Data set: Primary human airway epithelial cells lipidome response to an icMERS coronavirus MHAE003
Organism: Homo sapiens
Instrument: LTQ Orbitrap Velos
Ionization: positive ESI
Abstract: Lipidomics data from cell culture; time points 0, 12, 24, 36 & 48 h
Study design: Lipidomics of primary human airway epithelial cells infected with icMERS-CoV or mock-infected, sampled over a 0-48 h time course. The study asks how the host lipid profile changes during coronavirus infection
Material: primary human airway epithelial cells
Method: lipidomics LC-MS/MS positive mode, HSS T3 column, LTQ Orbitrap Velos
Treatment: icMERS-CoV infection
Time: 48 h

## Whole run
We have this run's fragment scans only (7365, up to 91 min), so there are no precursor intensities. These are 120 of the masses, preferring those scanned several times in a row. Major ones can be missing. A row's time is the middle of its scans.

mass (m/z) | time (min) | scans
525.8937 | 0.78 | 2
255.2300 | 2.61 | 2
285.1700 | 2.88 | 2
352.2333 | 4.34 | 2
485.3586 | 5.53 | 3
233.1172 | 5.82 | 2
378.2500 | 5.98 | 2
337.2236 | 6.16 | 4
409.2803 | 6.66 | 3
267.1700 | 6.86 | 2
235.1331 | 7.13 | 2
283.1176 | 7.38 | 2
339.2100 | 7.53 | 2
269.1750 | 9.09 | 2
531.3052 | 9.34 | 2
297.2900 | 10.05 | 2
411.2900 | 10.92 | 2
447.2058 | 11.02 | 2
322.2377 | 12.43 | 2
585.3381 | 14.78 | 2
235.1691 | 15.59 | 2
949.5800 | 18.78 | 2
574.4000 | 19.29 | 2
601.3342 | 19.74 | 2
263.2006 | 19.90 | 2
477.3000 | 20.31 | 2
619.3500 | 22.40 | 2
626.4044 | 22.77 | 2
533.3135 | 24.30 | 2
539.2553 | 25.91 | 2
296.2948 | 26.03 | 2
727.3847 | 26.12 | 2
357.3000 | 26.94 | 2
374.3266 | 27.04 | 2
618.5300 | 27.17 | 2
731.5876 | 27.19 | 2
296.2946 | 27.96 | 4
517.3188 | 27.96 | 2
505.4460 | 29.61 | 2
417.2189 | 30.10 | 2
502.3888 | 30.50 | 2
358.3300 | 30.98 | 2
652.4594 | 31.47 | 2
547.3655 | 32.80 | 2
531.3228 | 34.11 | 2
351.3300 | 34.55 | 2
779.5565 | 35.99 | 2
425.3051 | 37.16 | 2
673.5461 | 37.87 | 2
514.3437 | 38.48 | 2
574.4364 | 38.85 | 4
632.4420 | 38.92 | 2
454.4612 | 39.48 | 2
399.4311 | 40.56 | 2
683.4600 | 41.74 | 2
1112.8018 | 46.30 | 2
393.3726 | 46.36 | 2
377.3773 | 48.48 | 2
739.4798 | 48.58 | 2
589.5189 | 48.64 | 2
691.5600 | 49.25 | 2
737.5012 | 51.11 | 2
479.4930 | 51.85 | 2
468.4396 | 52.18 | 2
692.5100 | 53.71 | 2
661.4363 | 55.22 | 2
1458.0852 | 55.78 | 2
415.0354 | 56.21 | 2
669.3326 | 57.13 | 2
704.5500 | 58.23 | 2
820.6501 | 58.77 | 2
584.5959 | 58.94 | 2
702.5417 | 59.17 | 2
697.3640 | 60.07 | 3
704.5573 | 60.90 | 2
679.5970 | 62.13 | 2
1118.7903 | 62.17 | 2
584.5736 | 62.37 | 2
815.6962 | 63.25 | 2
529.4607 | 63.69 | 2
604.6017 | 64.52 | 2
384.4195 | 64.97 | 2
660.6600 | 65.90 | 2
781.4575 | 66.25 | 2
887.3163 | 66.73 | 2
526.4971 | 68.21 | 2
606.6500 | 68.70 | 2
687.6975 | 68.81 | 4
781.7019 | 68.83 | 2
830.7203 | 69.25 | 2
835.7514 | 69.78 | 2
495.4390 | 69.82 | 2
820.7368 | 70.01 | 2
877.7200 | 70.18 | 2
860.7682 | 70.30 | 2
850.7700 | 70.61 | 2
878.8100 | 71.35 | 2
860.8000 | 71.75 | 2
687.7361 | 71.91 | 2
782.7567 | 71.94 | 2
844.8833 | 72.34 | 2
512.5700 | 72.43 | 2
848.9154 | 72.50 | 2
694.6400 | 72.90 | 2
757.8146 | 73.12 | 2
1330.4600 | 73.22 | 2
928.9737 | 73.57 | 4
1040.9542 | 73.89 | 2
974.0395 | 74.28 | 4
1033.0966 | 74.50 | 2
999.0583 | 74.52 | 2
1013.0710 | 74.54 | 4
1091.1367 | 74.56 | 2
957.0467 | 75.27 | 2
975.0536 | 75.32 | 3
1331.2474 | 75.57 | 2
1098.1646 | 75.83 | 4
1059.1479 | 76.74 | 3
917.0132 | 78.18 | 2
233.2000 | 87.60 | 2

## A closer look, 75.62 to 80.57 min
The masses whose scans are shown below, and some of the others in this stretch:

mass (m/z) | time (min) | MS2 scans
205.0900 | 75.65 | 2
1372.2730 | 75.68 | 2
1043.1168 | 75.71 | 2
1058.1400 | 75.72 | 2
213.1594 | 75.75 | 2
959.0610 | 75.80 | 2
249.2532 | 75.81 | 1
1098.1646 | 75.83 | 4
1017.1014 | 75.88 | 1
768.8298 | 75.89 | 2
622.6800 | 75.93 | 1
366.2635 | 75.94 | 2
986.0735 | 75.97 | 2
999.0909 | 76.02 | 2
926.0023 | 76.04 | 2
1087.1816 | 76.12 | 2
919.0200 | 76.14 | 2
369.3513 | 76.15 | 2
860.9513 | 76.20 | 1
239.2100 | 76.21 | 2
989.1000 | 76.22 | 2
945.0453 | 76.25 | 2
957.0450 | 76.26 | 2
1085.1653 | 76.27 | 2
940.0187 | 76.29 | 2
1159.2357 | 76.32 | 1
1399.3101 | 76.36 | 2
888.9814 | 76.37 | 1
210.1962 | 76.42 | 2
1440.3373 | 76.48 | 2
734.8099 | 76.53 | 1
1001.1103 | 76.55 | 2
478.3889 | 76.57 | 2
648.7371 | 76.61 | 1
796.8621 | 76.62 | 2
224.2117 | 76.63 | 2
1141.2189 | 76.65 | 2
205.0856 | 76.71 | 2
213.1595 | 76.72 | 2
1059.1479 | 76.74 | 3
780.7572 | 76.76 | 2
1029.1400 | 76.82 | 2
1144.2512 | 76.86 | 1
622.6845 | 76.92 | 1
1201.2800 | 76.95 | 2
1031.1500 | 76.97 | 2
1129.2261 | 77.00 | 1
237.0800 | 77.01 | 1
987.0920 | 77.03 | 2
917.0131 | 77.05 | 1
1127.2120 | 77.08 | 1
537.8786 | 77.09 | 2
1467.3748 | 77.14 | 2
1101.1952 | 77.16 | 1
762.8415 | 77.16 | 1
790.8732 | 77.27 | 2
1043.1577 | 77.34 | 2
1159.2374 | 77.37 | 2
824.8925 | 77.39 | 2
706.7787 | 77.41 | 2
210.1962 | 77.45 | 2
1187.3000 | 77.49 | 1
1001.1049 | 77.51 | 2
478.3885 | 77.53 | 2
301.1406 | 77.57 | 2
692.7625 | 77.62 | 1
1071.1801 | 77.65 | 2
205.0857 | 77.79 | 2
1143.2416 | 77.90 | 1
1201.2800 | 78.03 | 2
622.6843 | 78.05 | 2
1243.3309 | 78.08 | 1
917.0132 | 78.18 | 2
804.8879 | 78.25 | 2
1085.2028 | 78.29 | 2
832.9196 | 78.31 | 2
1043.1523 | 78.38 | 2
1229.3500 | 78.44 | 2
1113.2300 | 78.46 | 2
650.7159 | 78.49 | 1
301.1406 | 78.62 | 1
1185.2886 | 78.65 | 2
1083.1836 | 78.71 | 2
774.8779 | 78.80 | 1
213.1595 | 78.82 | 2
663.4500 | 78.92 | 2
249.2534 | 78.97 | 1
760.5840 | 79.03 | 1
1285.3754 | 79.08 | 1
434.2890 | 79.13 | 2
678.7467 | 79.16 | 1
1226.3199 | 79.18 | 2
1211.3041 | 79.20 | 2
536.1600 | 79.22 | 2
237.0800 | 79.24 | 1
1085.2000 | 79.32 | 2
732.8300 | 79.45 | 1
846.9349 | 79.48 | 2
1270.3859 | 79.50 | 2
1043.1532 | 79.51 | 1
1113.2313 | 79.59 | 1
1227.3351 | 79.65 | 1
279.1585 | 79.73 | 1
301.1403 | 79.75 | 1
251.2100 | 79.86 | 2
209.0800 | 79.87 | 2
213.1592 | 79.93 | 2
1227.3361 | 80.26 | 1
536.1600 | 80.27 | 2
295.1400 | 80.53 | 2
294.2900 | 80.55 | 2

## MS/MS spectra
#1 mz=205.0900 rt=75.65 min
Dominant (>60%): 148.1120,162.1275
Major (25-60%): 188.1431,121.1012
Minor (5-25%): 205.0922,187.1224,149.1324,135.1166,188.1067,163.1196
Formula: undetermined. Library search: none.

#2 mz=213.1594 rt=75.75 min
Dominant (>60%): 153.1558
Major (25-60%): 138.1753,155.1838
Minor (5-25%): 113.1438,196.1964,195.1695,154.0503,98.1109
Best ion formula, uncertain: C11H21N2O2+. This scan alone may not settle the call. Much of the strong signal is not assigned to this ion.

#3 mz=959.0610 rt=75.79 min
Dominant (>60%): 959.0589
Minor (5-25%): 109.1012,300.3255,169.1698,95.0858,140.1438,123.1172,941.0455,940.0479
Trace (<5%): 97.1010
Low-mass fragments fit 169.1698 C10H21N2+, 140.1438 C9H18N+, 123.1172 C9H15+, 109.1012 C8H13+, 97.1010 C7H13+, 95.0858 C7H11+. Formula: undetermined. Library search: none.

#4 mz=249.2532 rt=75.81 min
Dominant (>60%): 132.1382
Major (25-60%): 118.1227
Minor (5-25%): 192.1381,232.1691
Low-mass fragments fit 132.1382 C7H18NO+, 118.1227 C6H16NO+. Formula: undetermined. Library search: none.

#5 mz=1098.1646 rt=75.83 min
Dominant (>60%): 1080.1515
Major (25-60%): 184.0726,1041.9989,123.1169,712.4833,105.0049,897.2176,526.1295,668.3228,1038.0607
Neutral losses: H2O to 1080.1515. Low-mass fragments fit 123.1169 C9H15+. Formula: undetermined. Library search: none.

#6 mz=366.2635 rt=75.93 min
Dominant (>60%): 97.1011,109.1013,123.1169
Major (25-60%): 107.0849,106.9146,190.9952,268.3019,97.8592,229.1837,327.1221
Best ion formula, uncertain: C21H36NO4+.
Peak assignments: 97.1011 = C7H13+; 107.0849 = C8H11+; 109.1013 = C8H13+; 123.1169 = C9H15+; 229.1837 = C16H23N+•

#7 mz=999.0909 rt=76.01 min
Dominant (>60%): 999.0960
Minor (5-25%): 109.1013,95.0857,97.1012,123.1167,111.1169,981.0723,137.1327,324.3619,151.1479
Low-mass fragments fit 151.1479 C11H19+, 137.1327 C10H17+, 123.1167 C9H15+, 111.1169 C8H15+, 109.1013 C8H13+, 97.1012 C7H13+, 95.0857 C7H11+. Formula: undetermined. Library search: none.

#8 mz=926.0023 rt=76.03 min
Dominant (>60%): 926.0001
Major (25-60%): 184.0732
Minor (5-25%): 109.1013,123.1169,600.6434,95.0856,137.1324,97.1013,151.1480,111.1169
Low-mass fragments fit 151.1480 C11H19+, 137.1324 C10H17+, 123.1169 C9H15+, 111.1169 C8H15+, 109.1013 C8H13+, 97.1013 C7H13+, 95.0856 C7H11+. Formula: undetermined. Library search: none.

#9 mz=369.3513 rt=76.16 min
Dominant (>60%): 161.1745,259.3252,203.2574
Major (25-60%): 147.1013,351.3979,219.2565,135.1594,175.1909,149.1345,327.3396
Composition C27H45+; not identified further. This scan alone may not settle the call. Much of the strong signal is not assigned to this ion.

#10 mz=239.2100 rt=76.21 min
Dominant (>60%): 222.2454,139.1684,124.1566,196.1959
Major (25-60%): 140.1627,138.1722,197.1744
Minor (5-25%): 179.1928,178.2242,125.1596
Composition C14H27N2O+; not identified further. This scan alone may not settle the call. Much of the strong signal is not assigned to this ion.

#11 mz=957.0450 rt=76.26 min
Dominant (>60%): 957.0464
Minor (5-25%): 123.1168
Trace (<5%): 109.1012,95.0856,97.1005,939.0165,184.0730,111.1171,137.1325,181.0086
Low-mass fragments fit 137.1325 C10H17+, 123.1168 C9H15+, 111.1171 C8H15+, 109.1012 C8H13+, 97.1005 C7H13+, 95.0856 C7H11+. Formula: undetermined. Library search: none.

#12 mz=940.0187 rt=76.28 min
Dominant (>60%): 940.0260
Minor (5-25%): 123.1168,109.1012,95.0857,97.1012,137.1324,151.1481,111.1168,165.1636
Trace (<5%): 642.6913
Low-mass fragments fit 165.1636 C12H21+, 151.1481 C11H19+, 137.1324 C10H17+, 123.1168 C9H15+, 111.1168 C8H15+, 109.1012 C8H13+, 97.1012 C7H13+, 95.0857 C7H11+. Formula: undetermined. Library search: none.

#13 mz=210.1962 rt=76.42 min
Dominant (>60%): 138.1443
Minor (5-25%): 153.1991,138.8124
Composition C12H24N3+; not identified further. This scan alone may not settle the call. Much of the strong signal is not assigned to this ion.

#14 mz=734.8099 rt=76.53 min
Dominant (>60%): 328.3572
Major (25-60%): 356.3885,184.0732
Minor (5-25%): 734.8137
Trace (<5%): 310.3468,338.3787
Formula candidates: C50H104NO+ 0.58. If C50H104NO+: fragments: 356.3885 C23H50NO+, 328.3572 C21H46NO+. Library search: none.

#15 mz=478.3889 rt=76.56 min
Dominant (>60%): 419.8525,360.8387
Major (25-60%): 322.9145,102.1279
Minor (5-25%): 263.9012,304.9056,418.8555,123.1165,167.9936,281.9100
Low-mass fragments fit 123.1165 C9H15+, 102.1279 C6H16N+. Formula: undetermined. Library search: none.

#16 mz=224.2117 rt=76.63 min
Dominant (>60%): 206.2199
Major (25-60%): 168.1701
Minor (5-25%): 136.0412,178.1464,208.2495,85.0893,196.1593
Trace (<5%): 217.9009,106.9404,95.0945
Composition C13H26N3+; not identified further. This scan alone may not settle the call. Much of the strong signal is not assigned to this ion.

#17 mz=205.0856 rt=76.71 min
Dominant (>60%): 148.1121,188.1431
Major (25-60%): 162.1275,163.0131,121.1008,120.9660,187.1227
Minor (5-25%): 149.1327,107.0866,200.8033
Low-mass fragments fit 107.0866 C8H11+. Formula: undetermined. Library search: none.

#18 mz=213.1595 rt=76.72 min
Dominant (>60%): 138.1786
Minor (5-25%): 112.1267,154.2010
Best ion formula, uncertain: C11H21N2O2+. Much of the strong signal is not assigned to this ion.

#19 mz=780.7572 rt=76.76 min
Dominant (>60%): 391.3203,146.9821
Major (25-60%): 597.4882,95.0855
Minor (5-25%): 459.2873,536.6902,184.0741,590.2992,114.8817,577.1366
Best ion formula, uncertain: C53H98NO2+.

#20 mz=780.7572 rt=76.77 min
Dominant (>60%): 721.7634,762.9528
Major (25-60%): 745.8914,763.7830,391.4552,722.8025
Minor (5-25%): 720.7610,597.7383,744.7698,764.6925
Best ion formula, uncertain: C53H98NO2+.

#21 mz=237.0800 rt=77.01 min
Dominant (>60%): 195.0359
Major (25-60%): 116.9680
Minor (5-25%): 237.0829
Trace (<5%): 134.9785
Reads as inorganic or metal-containing ion.

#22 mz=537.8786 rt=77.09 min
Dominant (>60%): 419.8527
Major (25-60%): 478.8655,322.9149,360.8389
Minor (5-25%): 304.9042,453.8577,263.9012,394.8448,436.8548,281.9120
Reads as inorganic or metal-containing ion.

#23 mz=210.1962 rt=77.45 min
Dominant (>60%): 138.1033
C12H24N3+; most likely C12H23N3 as [M+H]+. No structure assigned.
Peak assignments: 138.1033 = C7H12N3+

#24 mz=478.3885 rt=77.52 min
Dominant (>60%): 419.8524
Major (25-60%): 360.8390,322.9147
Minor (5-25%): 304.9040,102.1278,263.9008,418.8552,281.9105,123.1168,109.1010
Low-mass fragments fit 123.1168 C9H15+, 109.1010 C8H13+, 102.1278 C6H16N+. Formula: undetermined. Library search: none.

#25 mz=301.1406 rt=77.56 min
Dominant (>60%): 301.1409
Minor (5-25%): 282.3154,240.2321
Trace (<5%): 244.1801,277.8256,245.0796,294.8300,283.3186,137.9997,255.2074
Neutral losses: C4H8 to 245.0796. Formula: undetermined. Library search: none.

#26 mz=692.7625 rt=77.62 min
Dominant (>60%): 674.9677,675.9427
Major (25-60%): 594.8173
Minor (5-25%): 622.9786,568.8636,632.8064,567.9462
Reads as inorganic or metal-containing ion. This scan alone may not settle the call.

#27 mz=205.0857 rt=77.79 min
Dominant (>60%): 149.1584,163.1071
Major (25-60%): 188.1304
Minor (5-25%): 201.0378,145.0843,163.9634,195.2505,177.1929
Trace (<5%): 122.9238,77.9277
Best ion formula, uncertain: C12H13O3+. This scan alone may not settle the call. Much of the strong signal is not assigned to this ion.

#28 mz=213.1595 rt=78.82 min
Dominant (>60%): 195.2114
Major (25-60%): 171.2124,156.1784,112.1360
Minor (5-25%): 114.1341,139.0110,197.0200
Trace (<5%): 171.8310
Best ion formula, uncertain: C11H21N2O2+. Much of the strong signal is not assigned to this ion.

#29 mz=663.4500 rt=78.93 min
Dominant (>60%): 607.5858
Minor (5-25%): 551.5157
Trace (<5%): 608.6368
Composition C42H64O4P+; not identified further. This scan alone may not settle the call. Much of the strong signal is not assigned to this ion.

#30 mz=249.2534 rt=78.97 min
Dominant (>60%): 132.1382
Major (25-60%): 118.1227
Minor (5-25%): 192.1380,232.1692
Low-mass fragments fit 132.1382 C7H18NO+, 118.1227 C6H16NO+. Formula: undetermined. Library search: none.

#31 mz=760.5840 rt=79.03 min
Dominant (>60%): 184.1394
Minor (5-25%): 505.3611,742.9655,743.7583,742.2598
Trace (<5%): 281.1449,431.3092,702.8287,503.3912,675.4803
Composition C42H83NO8P+; not identified further.

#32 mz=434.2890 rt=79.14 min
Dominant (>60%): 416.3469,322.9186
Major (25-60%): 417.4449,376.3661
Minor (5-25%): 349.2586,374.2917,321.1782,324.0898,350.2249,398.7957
Best ion formula, uncertain: C25H40NO5+. Much of the strong signal is not assigned to this ion.

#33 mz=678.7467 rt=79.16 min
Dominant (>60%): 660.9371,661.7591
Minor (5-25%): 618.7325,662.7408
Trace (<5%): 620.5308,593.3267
Reads as inorganic or metal-containing ion. This scan alone may not settle the call.

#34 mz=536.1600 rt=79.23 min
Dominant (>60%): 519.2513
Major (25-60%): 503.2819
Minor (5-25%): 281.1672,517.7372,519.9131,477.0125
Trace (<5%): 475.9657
Reads as siloxane background ion. This scan alone may not settle the call.

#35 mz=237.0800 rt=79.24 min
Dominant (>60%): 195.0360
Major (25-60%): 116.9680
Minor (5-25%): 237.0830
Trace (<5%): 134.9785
Reads as inorganic or metal-containing ion.

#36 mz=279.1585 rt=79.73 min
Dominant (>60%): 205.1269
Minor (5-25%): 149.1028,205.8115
C16H23O4+; most likely C16H22O4 as [M+H]+. No structure assigned. Much of the strong signal is not assigned to this ion.

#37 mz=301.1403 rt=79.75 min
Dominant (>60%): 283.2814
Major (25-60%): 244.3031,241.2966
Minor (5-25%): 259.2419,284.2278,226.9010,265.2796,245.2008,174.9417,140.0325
Best ion formula, uncertain: C16H22NaO4+. Another ion of the same compound would help confirm this.

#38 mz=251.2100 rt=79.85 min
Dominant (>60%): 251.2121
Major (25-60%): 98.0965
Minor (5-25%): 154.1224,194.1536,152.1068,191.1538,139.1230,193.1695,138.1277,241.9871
Formula candidates: C15H27N2O+ 0.89. The first would be C15H26N2O as [M+H]+. If C15H27N2O+: fragment formulas: 194.1536 C12H20NO+, 193.1695 C12H21N2+, 191.1538 C12H19N2+, 154.1224 C9H16NO+, 152.1068 C9H14NO+, 139.1230 C8H15N2+, 138.1277 C9H16N+, 98.0965 C6H12N+. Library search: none.

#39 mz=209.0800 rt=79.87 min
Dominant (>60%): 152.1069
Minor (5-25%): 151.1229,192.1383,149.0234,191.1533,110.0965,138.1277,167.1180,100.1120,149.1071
Best ion formula, uncertain: C11H13O4+. This scan alone may not settle the call.

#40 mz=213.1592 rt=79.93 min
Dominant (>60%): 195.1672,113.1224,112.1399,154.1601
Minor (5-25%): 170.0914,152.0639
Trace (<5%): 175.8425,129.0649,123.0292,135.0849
Composition C11H21N2O2+; not identified further. This scan alone may not settle the call. Much of the strong signal is not assigned to this ion.

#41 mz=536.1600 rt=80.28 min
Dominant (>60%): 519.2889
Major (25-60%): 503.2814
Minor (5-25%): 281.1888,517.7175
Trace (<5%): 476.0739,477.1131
Reads as siloxane background ion. This scan alone may not settle the call.

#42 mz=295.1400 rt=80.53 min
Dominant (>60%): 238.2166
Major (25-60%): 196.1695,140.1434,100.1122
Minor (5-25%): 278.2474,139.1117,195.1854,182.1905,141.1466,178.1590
Low-mass fragments fit 140.1434 C9H18N+, 100.1122 C6H14N+. Formula: undetermined. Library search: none.

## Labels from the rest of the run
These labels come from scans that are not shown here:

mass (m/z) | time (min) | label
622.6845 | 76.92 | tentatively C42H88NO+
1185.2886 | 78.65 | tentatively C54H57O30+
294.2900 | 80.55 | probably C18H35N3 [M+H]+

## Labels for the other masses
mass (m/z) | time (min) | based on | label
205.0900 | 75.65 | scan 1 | no label
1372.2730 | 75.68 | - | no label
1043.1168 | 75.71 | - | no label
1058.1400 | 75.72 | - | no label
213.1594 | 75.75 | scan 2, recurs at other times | tentatively C11H21N2O2+ (the spectrum may be mixed) (perhaps background, or a peak's tail)
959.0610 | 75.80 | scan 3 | no label
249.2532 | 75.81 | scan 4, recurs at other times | no label (perhaps background, or a peak's tail)
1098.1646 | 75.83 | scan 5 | no label
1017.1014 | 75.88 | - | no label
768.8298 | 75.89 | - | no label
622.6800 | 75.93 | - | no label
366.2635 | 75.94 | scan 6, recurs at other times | tentatively C21H36NO4+ (perhaps background, or a peak's tail)
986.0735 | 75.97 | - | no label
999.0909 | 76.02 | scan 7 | no label
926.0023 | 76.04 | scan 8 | no label
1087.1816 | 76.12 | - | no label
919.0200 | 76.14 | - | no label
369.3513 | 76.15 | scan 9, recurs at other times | probably C27H45+ (the spectrum may be mixed) (perhaps background, or a peak's tail)
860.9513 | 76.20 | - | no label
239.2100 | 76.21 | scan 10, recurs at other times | probably C14H27N2O+ (the spectrum may be mixed) (perhaps background, or a peak's tail)
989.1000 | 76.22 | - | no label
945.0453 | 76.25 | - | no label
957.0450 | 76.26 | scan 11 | no label
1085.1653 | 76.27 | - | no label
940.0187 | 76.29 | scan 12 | no label
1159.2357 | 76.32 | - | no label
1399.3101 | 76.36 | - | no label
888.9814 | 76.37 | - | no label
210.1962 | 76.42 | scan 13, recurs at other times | probably C12H24N3+ (the spectrum may be mixed) (perhaps background, or a peak's tail)
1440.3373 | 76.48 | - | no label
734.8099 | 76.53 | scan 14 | no label
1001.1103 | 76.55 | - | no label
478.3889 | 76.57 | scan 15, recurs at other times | no label (perhaps background, or a peak's tail)
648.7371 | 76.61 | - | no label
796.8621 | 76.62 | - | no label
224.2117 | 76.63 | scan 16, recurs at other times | probably C13H26N3+ (the spectrum may be mixed) (perhaps background, or a peak's tail)
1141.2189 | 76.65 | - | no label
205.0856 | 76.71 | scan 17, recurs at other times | no label (perhaps background, or a peak's tail)
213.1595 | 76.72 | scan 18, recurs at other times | tentatively C11H21N2O2+ (the spectrum may be mixed) (perhaps background, or a peak's tail)
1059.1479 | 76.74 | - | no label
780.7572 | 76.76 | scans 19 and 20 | tentatively C53H98NO2+
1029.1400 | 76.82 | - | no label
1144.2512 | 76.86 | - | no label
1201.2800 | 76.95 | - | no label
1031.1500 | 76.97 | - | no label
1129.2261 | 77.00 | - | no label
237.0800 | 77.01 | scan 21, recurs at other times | probably an inorganic or metal-containing ion (perhaps background, or a peak's tail)
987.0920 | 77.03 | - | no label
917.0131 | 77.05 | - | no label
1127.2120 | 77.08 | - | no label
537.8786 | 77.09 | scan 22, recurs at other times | probably an inorganic or metal-containing ion (perhaps background, or a peak's tail)
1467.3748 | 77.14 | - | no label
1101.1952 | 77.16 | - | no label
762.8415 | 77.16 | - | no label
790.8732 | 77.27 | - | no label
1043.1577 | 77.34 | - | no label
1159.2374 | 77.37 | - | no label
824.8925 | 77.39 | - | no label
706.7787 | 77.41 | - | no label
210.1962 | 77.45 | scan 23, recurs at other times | probably C12H23N3 [M+H]+ (perhaps background, or a peak's tail)
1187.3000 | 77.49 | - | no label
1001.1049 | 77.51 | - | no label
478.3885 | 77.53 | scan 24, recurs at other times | no label (perhaps background, or a peak's tail)
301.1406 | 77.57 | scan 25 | no label
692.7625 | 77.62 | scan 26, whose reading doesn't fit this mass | no label
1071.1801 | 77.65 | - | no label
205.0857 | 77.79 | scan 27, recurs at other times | tentatively C12H13O3+ (the spectrum may be mixed) (perhaps background, or a peak's tail)
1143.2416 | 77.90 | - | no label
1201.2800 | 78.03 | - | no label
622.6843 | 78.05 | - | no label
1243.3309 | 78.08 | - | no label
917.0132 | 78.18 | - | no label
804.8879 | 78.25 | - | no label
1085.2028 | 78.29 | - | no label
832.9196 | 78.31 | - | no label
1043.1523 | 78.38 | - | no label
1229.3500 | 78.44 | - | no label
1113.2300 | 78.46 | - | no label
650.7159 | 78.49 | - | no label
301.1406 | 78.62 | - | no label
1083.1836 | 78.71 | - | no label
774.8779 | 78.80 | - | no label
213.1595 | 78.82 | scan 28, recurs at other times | tentatively C11H21N2O2+ (the spectrum may be mixed) (perhaps background, or a peak's tail)
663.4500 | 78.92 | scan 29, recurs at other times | probably C42H64O4P+ (the spectrum may be mixed) (perhaps background, or a peak's tail)
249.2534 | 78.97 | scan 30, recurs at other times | no label (perhaps background, or a peak's tail)
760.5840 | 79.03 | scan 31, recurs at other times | probably C42H83NO8P+ (perhaps background, or a peak's tail)
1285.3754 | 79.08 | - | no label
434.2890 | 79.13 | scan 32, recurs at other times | tentatively C25H40NO5+ (the spectrum may be mixed) (perhaps background, or a peak's tail)
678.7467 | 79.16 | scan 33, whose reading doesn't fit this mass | no label
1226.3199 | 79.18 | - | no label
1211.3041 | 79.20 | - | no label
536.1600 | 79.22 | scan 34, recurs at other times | probably a siloxane background ion (perhaps background, or a peak's tail)
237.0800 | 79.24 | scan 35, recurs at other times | probably an inorganic or metal-containing ion (perhaps background, or a peak's tail)
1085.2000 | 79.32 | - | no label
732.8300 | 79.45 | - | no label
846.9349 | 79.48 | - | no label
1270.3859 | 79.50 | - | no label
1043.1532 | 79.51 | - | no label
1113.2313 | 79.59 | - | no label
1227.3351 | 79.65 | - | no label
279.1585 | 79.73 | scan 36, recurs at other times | probably C16H22O4 [M+H]+ (the spectrum may be mixed) (perhaps background, or a peak's tail)
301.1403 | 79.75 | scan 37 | tentatively C16H22NaO4+
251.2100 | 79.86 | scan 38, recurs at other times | no label (perhaps background, or a peak's tail)
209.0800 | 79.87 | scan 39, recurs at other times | tentatively C11H13O4+ (perhaps background, or a peak's tail)
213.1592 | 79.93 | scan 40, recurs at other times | probably C11H21N2O2+ (the spectrum may be mixed) (perhaps background, or a peak's tail)
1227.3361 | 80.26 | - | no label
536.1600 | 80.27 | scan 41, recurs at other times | probably a siloxane background ion (perhaps background, or a peak's tail)
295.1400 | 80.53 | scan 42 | no label